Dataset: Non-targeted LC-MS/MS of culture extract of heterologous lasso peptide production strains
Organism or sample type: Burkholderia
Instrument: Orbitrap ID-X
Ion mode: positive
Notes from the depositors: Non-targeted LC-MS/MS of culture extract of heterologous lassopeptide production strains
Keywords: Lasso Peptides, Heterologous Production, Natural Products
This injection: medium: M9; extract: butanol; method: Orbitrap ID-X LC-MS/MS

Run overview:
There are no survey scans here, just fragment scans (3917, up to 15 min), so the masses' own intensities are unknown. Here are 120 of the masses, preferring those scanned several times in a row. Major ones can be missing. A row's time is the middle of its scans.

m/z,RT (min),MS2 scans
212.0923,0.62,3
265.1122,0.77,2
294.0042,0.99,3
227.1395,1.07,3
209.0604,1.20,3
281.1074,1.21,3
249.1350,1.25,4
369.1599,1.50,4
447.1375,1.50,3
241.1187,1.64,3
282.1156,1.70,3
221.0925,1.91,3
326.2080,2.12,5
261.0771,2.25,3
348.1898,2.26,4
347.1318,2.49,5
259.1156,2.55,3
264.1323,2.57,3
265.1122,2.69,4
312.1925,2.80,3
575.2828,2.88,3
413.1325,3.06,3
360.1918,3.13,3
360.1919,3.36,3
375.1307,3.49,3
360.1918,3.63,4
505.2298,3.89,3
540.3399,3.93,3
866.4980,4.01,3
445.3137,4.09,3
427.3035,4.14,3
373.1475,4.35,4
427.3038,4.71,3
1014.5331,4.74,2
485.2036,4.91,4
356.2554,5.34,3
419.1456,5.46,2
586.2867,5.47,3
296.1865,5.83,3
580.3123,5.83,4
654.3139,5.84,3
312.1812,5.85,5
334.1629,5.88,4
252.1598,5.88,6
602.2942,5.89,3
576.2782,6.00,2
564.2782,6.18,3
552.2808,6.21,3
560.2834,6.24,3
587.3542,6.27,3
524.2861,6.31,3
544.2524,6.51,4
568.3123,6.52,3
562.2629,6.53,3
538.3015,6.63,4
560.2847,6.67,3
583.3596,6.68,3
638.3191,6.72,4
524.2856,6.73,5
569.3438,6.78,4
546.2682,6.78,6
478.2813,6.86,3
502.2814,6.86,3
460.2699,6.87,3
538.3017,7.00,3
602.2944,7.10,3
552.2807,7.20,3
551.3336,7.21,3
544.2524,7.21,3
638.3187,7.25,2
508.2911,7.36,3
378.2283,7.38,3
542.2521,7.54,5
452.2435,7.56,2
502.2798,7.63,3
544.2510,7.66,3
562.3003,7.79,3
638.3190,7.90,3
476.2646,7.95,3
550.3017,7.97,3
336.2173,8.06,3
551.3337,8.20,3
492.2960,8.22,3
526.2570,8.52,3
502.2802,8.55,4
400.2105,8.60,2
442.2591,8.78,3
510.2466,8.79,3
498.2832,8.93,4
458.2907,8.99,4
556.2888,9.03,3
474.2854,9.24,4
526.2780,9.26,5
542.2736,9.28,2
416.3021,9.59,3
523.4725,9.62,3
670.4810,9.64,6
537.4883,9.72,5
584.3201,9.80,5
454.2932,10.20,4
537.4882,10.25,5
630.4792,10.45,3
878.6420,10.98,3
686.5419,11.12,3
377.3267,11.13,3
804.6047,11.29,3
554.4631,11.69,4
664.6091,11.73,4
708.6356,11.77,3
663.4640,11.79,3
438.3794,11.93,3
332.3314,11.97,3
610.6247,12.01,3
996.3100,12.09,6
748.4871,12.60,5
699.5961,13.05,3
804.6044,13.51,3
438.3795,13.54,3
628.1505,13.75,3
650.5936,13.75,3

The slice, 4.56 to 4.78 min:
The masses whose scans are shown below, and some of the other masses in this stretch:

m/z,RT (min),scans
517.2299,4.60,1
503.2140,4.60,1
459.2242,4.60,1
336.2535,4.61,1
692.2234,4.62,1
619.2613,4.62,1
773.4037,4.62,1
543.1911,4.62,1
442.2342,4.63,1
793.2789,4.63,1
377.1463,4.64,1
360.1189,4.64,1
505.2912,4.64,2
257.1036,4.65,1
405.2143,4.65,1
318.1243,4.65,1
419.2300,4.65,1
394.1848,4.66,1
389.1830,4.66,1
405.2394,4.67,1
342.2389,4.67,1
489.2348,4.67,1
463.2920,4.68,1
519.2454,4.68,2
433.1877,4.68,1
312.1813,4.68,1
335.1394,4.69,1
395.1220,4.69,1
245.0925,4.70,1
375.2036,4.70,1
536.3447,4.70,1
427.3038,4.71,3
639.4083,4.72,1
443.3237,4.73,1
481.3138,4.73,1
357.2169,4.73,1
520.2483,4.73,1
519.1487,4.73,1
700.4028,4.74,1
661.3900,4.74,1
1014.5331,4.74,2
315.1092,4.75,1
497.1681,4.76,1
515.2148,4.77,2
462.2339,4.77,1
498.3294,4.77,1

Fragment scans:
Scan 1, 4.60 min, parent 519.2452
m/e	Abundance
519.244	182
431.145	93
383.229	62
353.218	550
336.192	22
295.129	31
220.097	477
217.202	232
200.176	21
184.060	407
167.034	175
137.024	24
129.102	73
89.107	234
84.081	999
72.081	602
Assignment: Fragments with one fitting formula: 129.102 C6H13N2O+, 89.107 C4H13N2+, 84.081 C5H10N+, 72.081 C4H10N+. Commonly read as 84.081 (lysine or pipecolate immonium), though other structures fit. Tentative formulas, best first: C25H35N4O8+, score 0.12.

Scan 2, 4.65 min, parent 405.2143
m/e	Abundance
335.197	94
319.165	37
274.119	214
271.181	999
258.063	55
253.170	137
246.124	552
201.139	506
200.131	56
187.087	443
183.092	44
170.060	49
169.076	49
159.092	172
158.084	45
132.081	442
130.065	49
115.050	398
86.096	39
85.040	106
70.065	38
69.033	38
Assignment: Tentatively CCC(C)C(NC(=O)C(Cc1c[nH]c2ccccc12)NC(=O)C(N)CO)C(=O)O or a related isomer (C20H28N4O5, [M+H]+).
Peak formulas, by exact mass:
  85.040 = C3H5N2O+
  115.050 = C4H7N2O2+
  130.065 = C9H8N+
  132.081 = C9H10N+
  159.092 = C10H11N2+
  169.076 = C11H9N2+
  170.060 = C11H8NO+
  183.092 = C12H11N2+
  187.087 = C11H11N2O+
  201.139 = C13H17N2+
  246.124 = C13H16N3O2+
  253.170 = C17H21N2+
  271.181 = C17H23N2O+
  274.119 = C14H16N3O3+
  335.197 = C18H27N2O4+ (C2H2N2O lost)
Structure candidates for C20H28N4O5 [M+H]+, most likely first:
  CCC(C)C(NC(=O)C(Cc1c[nH]c2ccccc12)NC(=O)C(N)CO)C(=O)O 13%
  CC(C)CC(NC(=O)C(Cc1c[nH]c2ccccc12)NC(=O)C(N)CO)C(=O)O 10%
  none of these 77%

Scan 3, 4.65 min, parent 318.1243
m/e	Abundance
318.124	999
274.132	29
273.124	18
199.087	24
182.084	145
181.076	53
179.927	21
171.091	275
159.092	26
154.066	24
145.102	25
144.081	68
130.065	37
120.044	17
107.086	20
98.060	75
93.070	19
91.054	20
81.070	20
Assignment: Tentative composition C19H16N3O2+.
Peak formulas, by exact mass:
  81.070 = C6H9+
  91.054 = C7H7+
  93.070 = C7H9+
  98.060 = C5H8NO+
  120.044 = C7H6NO+
  130.065 = C9H8N+
  144.081 = C10H10N+
  154.066 = C11H8N+
  159.092 = C10H11N2+
  171.091 = C11H11N2+
  181.076 = C12H9N2+
  182.084 = C12H10N2+•
  199.087 = C12H11N2O+
  274.132 = C18H16N3+ (CO2 lost)
  318.124 = C19H16N3O2+ precursor

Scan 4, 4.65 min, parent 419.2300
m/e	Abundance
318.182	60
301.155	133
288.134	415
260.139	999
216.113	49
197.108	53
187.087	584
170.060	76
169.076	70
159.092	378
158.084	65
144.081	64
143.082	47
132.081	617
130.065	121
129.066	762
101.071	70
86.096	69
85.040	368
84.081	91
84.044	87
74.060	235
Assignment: Tentatively CCC(C)C(NC(=O)C(Cc1c[nH]c2ccccc12)NC(=O)C(N)C(C)O)C(=O)O or a related isomer (C21H30N4O5, [M+H]+).
Peak formulas, by exact mass:
  74.060 = C3H8NO+
  84.044 = C4H6NO+
  84.081 = C5H10N+
  85.040 = C3H5N2O+
  86.096 = C5H12N+
  101.071 = C4H9N2O+
  129.066 = C5H9N2O2+
  130.065 = C9H8N+
  132.081 = C9H10N+
  143.082 = C6H11N2O2+
  144.081 = C10H10N+
  159.092 = C10H11N2+
  169.076 = C11H9N2+
  170.060 = C11H8NO+
  187.087 = C11H11N2O+
  197.108 = C13H13N2+
  216.113 = C12H14N3O+
  260.139 = C14H18N3O2+
  288.134 = C15H18N3O3+
  301.155 = C17H21N2O3+
  318.182 = C17H24N3O3+

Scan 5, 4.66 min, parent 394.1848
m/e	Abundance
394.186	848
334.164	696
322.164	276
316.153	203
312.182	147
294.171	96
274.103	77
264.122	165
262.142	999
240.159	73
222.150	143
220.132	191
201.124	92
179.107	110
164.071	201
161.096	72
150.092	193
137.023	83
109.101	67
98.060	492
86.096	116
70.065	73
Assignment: Precursor loses C2H4O2 to 334.164, C5H8O4 to 262.142. Fragments with one fitting formula: 150.092 C9H12NO+, 109.101 C8H13+, 98.060 C5H8NO+, 86.096 C5H12N+, 70.065 C4H8N+.

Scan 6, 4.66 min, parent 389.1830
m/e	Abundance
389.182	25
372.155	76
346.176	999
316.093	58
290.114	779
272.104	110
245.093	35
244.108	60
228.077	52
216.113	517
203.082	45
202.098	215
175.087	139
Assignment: Precursor loses HNCO to 346.176. Tentative formulas, best first: C19H25N4O5+, score 0.84. Top candidate: [M+H]+ of C19H24N4O5. Assuming C19H25N4O5+: assigned ions: 372.155 C19H22N3O5+, 346.176 C18H24N3O4+, 316.093 C15H14N3O5+, 290.114 C14H16N3O4+, 272.104 C14H14N3O3+, 244.108 C13H14N3O2+, 228.077 C12H10N3O2+, 216.113 C12H14N3O+, 203.082 C11H11N2O2+, 202.098 C11H12N3O+, 175.087 C10H11N2O+.

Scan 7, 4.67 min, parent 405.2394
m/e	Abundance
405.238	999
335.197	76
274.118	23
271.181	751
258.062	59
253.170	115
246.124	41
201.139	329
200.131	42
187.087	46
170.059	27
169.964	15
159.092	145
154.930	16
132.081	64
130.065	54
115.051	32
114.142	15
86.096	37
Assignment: Fragments with one fitting formula: 159.092 C10H11N2+, 132.081 C9H10N+, 130.065 C9H8N+. Commonly read as 159.092 (tryptophan immonium), though other structures fit. Tentative formulas, best first: C22H33N2O5+, score 0.43.

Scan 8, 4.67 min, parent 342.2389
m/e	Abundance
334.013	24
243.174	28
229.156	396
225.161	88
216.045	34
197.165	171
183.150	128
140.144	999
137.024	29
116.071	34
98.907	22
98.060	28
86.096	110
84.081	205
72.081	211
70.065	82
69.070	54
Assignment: Likely formula C17H31N3O4 ([M+H]+, ion C17H32N3O4+). Likely class: Carboxylic acids and derivatives.
Peak formulas, by exact mass:
  69.070 = C5H9+
  70.065 = C4H8N+
  72.081 = C4H10N+
  84.081 = C5H10N+
  86.096 = C5H12N+
  140.144 = C9H18N+
  183.150 = C10H19N2O+
  197.165 = C11H21N2O+
  229.156 = C11H21N2O3+

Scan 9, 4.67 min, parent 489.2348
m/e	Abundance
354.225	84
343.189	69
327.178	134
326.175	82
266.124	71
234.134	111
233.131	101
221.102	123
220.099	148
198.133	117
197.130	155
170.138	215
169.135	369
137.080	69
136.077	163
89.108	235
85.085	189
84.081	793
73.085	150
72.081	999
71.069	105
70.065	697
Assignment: Tentatively Cepaciachelin, NCCCCNC(=O)C(CCCCNC(=O)c1cccc(O)c1O)NC(=O)c1cccc(O)c1O (C24H32N4O7, [M+H]+). A better scan would help confirm this.
Peak formulas, by exact mass:
  70.065 = C4H8N+
  72.081 = C4H10N+
  84.081 = C5H10N+
  89.108 = C4H13N2+
  136.077 = C8H10NO+
  220.099 = C15H12N2+•
  221.102 = C9H17O6+
  234.134 = C10H20NO5+
  266.124 = C10H20NO7+
  326.175 = C20H24NO3+
  327.178 = C15H25N3O5+•
Structure candidates for C24H32N4O7 [M+H]+, most likely first:
  Cepaciachelin, NCCCCNC(=O)C(CCCCNC(=O)c1cccc(O)c1O)NC(=O)c1cccc(O)c1O 67%
  none of these 33%

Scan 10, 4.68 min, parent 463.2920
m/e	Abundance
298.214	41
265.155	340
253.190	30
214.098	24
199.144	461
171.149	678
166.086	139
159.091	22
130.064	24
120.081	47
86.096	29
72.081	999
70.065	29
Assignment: Likely formula C24H38N4O5 ([M+H]+, ion C24H39N4O5+).
Peak formulas, by exact mass:
  72.081 = C4H10N+
  120.081 = C8H10N+
  166.086 = C9H12NO2+
  171.149 = C9H19N2O+
  199.144 = C10H19N2O2+
  265.155 = C14H21N2O3+
Structure candidates for C24H38N4O5 [M+H]+, most likely first:
  CC(C)C(N)C(=O)NC(C(=O)NC(C(=O)NC(Cc1ccccc1)C(=O)O)C(C)C)C(C)C (in silico) 13%
  none of these 87%

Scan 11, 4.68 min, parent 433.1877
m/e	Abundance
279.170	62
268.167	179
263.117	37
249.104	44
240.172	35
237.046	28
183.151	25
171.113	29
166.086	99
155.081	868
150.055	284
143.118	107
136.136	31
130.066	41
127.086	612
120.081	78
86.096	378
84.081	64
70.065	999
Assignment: Tentative composition C24H25N4O4+. This ion alone may not settle the call.
Peak formulas, by exact mass:
  70.065 = C4H8N+
  84.081 = C5H10N+
  86.096 = C5H12N+
  120.081 = C8H10N+
  127.086 = C6H11N2O+
  130.066 = C9H8N+
  143.118 = C7H15N2O+
  150.055 = C8H8NO2+
  155.081 = C7H11N2O2+
  166.086 = C9H12NO2+

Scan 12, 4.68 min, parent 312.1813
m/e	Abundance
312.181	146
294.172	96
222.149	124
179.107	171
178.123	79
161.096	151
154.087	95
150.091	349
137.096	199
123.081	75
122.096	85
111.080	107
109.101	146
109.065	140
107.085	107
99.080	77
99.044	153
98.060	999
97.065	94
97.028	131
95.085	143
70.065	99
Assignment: Ion formula C16H26NO5+; adduct and structure open.
Peak formulas, by exact mass:
  70.065 = C4H8N+
  95.085 = C7H11+
  97.028 = C5H5O2+
  97.065 = C6H9O+
  98.060 = C5H8NO+
  99.044 = C5H7O2+
  99.080 = C6H11O+
  107.085 = C8H11+
  109.065 = C7H9O+
  109.101 = C8H13+
  111.080 = C7H11O+
  122.096 = C8H12N+
  123.081 = C8H11O+
  137.096 = C9H13O+
  150.091 = C9H12NO+
  154.087 = C8H12NO2+
  161.096 = C11H13O+
  178.123 = C11H16NO+
  179.107 = C11H15O2+
  222.149 = C13H20NO2+ (C3H6O3 lost)
  312.181 = C16H26NO5+ precursor

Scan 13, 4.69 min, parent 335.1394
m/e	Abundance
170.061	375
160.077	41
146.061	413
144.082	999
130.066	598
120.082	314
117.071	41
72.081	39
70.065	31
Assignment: Tentative composition C20H19N2O3+. This ion alone may not settle the call.

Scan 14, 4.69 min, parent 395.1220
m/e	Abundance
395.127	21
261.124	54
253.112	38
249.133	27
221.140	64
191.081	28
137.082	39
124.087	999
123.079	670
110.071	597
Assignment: Fragments with one fitting formula: 124.087 C6H10N3+, 110.071 C5H8N3+. Commonly read as 110.071 (histidine immonium), though other structures fit. Tentative formulas, best first: C17H23N4O3S2+, score 0.14.

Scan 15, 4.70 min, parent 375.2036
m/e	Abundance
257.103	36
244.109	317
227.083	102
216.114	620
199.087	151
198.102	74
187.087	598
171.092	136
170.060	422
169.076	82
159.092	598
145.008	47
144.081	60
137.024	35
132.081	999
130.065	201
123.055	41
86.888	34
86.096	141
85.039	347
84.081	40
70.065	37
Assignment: Tentatively CC(C)CC(NC(=O)C(Cc1c[nH]c2ccccc12)NC(=O)CN)C(=O)O or a related isomer (C19H26N4O4, [M+H]+). Likely class: Carboxylic acids and derivatives.
Peak formulas, by exact mass:
  84.081 = C5H10N+
  85.039 = C3H5N2O+
  86.096 = C5H12N+
  123.055 = C6H7N2O+
  130.065 = C9H8N+
  132.081 = C9H10N+
  144.081 = C10H10N+
  159.092 = C10H11N2+
  169.076 = C11H9N2+
  170.060 = C11H8NO+
  171.092 = C11H11N2+
  187.087 = C11H11N2O+
  198.102 = C12H12N3+
  199.087 = C12H11N2O+
  216.114 = C12H14N3O+
  244.109 = C13H14N3O2+
Structure candidates for C19H26N4O4 [M+H]+, most likely first:
  CC(C)CC(NC(=O)C(Cc1c[nH]c2ccccc12)NC(=O)CN)C(=O)O 6%
  CCC(C)C(NC(=O)C(Cc1c[nH]c2ccccc12)NC(=O)CN)C(=O)O 6%
  none of these 88%

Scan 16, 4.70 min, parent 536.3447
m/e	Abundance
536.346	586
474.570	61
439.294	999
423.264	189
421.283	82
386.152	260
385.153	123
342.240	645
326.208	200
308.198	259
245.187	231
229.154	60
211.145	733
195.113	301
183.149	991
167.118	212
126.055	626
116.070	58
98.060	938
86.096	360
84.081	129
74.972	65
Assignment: Likely formula C27H45N5O6 ([M+H]+, ion C27H46N5O6+). A better scan would help confirm this.
Peak formulas, by exact mass:
  84.081 = C5H10N+
  86.096 = C5H12N+
  98.060 = C5H8NO+
  116.070 = C5H10NO2+
  126.055 = C6H8NO2+
  167.118 = C9H15N2O+
  183.149 = C10H19N2O+
  195.113 = C10H15N2O2+
  211.145 = C11H19N2O2+
  229.154 = C11H21N2O3+
  245.187 = C12H25N2O3+
  308.198 = C16H26N3O3+
  326.208 = C16H28N3O4+
  423.264 = C26H35N2O3+
  536.346 = C27H46N5O6+ precursor

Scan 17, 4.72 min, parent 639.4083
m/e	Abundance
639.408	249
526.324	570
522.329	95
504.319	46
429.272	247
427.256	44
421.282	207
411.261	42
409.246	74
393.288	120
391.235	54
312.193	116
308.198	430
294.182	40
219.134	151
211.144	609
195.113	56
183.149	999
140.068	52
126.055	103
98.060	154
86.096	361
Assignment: Likely formula C31H54N6O8 ([M+H]+, ion C31H55N6O8+).
Peak formulas, by exact mass:
  86.096 = C5H12N+
  98.060 = C5H8NO+
  126.055 = C6H8NO2+
  183.149 = C10H19N2O+
  195.113 = C10H15N2O2+
  211.144 = C11H19N2O2+
  294.182 = C15H24N3O3+
  308.198 = C16H26N3O3+
  312.193 = C15H26N3O4+
  504.319 = C26H42N5O5+
  522.329 = C26H44N5O6+
  526.324 = C25H44N5O7+
  639.408 = C31H55N6O8+ precursor

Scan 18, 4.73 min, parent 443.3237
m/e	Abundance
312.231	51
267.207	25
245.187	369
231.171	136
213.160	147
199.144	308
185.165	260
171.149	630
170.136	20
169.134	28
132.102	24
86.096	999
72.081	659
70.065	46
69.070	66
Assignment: Likely formula C22H42N4O5 ([M+H]+, ion C22H43N4O5+).
Peak formulas, by exact mass:
  69.070 = C5H9+
  70.065 = C4H8N+
  72.081 = C4H10N+
  86.096 = C5H12N+
  171.149 = C9H19N2O+
  185.165 = C10H21N2O+
  199.144 = C10H19N2O2+
  213.160 = C11H21N2O2+
  231.171 = C11H23N2O3+
  245.187 = C12H25N2O3+

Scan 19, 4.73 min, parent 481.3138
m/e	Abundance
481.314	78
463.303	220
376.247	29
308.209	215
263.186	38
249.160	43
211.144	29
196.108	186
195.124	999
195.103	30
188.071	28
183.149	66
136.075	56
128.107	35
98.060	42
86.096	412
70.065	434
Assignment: Precursor loses H2O to 463.303. Fragments with one fitting formula: 86.096 C5H12N+, 70.065 C4H8N+. Commonly read as 86.096 (leucine or isoleucine immonium), 70.065 (proline immonium), though other structures fit.

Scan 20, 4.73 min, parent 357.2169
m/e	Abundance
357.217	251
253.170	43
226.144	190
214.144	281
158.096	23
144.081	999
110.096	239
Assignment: Tentatively CCC1CN2CCc3c([nH]c4ccccc34)C2CC1C(CO)C(=O)OC (C21H28N2O3, [M+H]+). Likely class: Corynanthean-type alkaloids.
Peak formulas, by exact mass:
  110.096 = C7H12N+
  144.081 = C10H10N+
  214.144 = C11H20NO3+
  226.144 = C12H20NO3+
  253.170 = C17H21N2+
  357.217 = C21H29N2O3+ precursor
Structure candidates for C21H28N2O3 [M+H]+, most likely first:
  CCC1CN2CCc3c([nH]c4ccccc34)C2CC1C(CO)C(=O)OC 50%
  none of these 50%

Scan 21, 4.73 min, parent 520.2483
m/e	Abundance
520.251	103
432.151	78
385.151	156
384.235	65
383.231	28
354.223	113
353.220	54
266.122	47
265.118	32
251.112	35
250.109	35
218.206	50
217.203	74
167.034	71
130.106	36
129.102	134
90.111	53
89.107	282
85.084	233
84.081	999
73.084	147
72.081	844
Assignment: Fragments with one fitting formula: 129.102 C6H13N2O+, 89.107 C4H13N2+, 84.081 C5H10N+, 72.081 C4H10N+. Commonly read as 84.081 (lysine or pipecolate immonium), though other structures fit. Tentative formulas, best first: C26H38N3O6S+, score 0.13; C20H39N3NaO11+, score 0.09.

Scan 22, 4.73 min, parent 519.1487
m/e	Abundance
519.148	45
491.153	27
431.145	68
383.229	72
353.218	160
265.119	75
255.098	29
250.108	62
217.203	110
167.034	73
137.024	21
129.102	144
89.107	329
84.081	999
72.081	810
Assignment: Fragments with one fitting formula: 129.102 C6H13N2O+, 89.107 C4H13N2+, 84.081 C5H10N+, 72.081 C4H10N+. Commonly read as 84.081 (lysine or pipecolate immonium), though other structures fit.

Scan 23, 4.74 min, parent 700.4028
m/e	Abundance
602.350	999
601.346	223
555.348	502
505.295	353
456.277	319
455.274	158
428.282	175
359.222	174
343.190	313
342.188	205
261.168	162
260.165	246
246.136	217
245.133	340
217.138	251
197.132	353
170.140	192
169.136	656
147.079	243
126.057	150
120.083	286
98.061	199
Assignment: Tentative composition C35H54N7O8+.
Peak formulas, by exact mass:
  147.079 = C8H9N3+•
  197.132 = C15H17+
  245.133 = C19H17+
  246.136 = C14H18N2O2+•
  260.165 = C16H22NO2+
  261.168 = C9H21N6O3+
  455.274 = C23H39N2O7+
  456.277 = C16H38N7O8+
  555.348 = C26H47N6O7+
Structure candidates for C35H53N7O8 [M+H]+, most likely first:
  CC(C)CC(NC(=O)C(Cc1ccccc1)NC(=O)C1CCCN1C(=O)C1CCCN1C(=O)C(N)C(C)C)C(=O)NC(CCC(N)=O)C(=O)O 14%
  none of these 86%

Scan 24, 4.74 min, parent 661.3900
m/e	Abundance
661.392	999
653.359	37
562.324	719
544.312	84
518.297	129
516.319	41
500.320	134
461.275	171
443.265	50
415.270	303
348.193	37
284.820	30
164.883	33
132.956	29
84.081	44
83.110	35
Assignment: Comes out with scan 17, and the two masses fit one molecule, C31H54N6O8, as [M+H]+ there and [M+Na]+ here. Without that clue: Tentative composition C33H53N6O8+. A better scan would help confirm this.
Peak formulas, by exact mass:
  84.081 = C5H10N+
  348.193 = C18H26N3O4+
  461.275 = C24H37N4O5+
  516.319 = C27H42N5O5+
  518.297 = C26H40N5O6+
  544.312 = C28H42N5O6+
  562.324 = C28H44N5O7+ (C5H9NO lost)
  661.392 = C33H53N6O8+ precursor

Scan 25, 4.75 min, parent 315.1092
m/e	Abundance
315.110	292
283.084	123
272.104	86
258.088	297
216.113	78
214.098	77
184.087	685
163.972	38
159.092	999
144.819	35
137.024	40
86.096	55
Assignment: Likely formula C15H14N4O4 ([M+H]+, ion C15H15N4O4+).
Peak formulas, by exact mass:
  137.024 = C7H5O3+
  159.092 = C10H11N2+
  184.087 = C11H10N3+
  214.098 = C12H12N3O+
  216.113 = C12H14N3O+ (C3HNO3 lost)
  258.088 = C13H12N3O3+ (C2H3NO lost)
  272.104 = C14H14N3O3+ (HNCO lost)
  315.110 = C15H15N4O4+ precursor

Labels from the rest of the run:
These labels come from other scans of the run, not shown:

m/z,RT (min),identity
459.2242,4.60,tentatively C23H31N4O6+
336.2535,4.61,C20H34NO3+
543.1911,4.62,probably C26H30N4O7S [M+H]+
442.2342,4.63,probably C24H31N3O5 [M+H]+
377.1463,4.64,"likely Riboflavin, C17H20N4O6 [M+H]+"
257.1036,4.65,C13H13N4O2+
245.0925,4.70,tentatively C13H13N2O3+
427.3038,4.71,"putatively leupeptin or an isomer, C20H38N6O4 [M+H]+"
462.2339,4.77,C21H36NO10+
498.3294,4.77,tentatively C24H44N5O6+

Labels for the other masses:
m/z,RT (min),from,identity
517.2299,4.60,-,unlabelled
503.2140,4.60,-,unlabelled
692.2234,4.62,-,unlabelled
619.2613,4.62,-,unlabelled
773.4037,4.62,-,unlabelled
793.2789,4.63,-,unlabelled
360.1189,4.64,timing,probably [M+H-NH3]+ of the molecule that gives 377.1463 (likely Riboflavin)
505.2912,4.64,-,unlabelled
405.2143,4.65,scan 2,"tentatively CCC(C)C(NC(=O)C(Cc1c[nH]c2ccccc12)NC(=O)C(N)CO)C(=O)O or an isomer, C20H28N4O5 [M+H]+"
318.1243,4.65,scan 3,tentatively C19H16N3O2+
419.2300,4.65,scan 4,"tentatively CCC(C)C(NC(=O)C(Cc1c[nH]c2ccccc12)NC(=O)C(N)C(C)O)C(=O)O or an isomer, C21H30N4O5 [M+H]+"
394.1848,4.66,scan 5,unlabelled
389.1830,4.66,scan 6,unlabelled
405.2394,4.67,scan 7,unlabelled
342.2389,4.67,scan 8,probably C17H31N3O4 [M+H]+
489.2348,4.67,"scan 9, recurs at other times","tentatively Cepaciachelin, C24H32N4O7 [M+H]+ (perhaps background, or a peak's tail)"
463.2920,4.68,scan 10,probably C24H38N4O5 [M+H]+
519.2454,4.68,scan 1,unlabelled
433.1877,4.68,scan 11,tentatively C24H25N4O4+
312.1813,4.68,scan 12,C16H26NO5+
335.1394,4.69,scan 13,tentatively C20H19N2O3+
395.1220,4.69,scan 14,unlabelled
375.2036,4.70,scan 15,"tentatively CC(C)CC(NC(=O)C(Cc1c[nH]c2ccccc12)NC(=O)CN)C(=O)O or an isomer, C19H26N4O4 [M+H]+"
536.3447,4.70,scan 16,probably C27H45N5O6 [M+H]+
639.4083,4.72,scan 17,probably C31H54N6O8 [M+H]+
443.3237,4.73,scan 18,probably C22H42N4O5 [M+H]+
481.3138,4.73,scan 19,unlabelled
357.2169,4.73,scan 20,"tentatively CCC1CN2CCc3c([nH]c4ccccc34)C2CC1C(CO)C(=O)OC, C21H28N2O3 [M+H]+"
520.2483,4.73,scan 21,unlabelled
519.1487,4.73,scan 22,unlabelled
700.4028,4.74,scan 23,tentatively C35H54N7O8+
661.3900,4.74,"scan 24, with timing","tentatively C33H53N6O8+, though it may just be [M+Na]+ of the molecule that gives 639.4083 (C31H54N6O8)"
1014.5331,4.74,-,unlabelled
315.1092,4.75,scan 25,probably C15H14N4O4 [M+H]+
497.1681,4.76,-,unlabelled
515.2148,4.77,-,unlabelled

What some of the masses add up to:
- At 4.64 min, 2 masses probably come from one molecule, likely Riboflavin (C17H20N4O6): 377.1463 [M+H]+ and 360.1189 [M+H-NH3]+.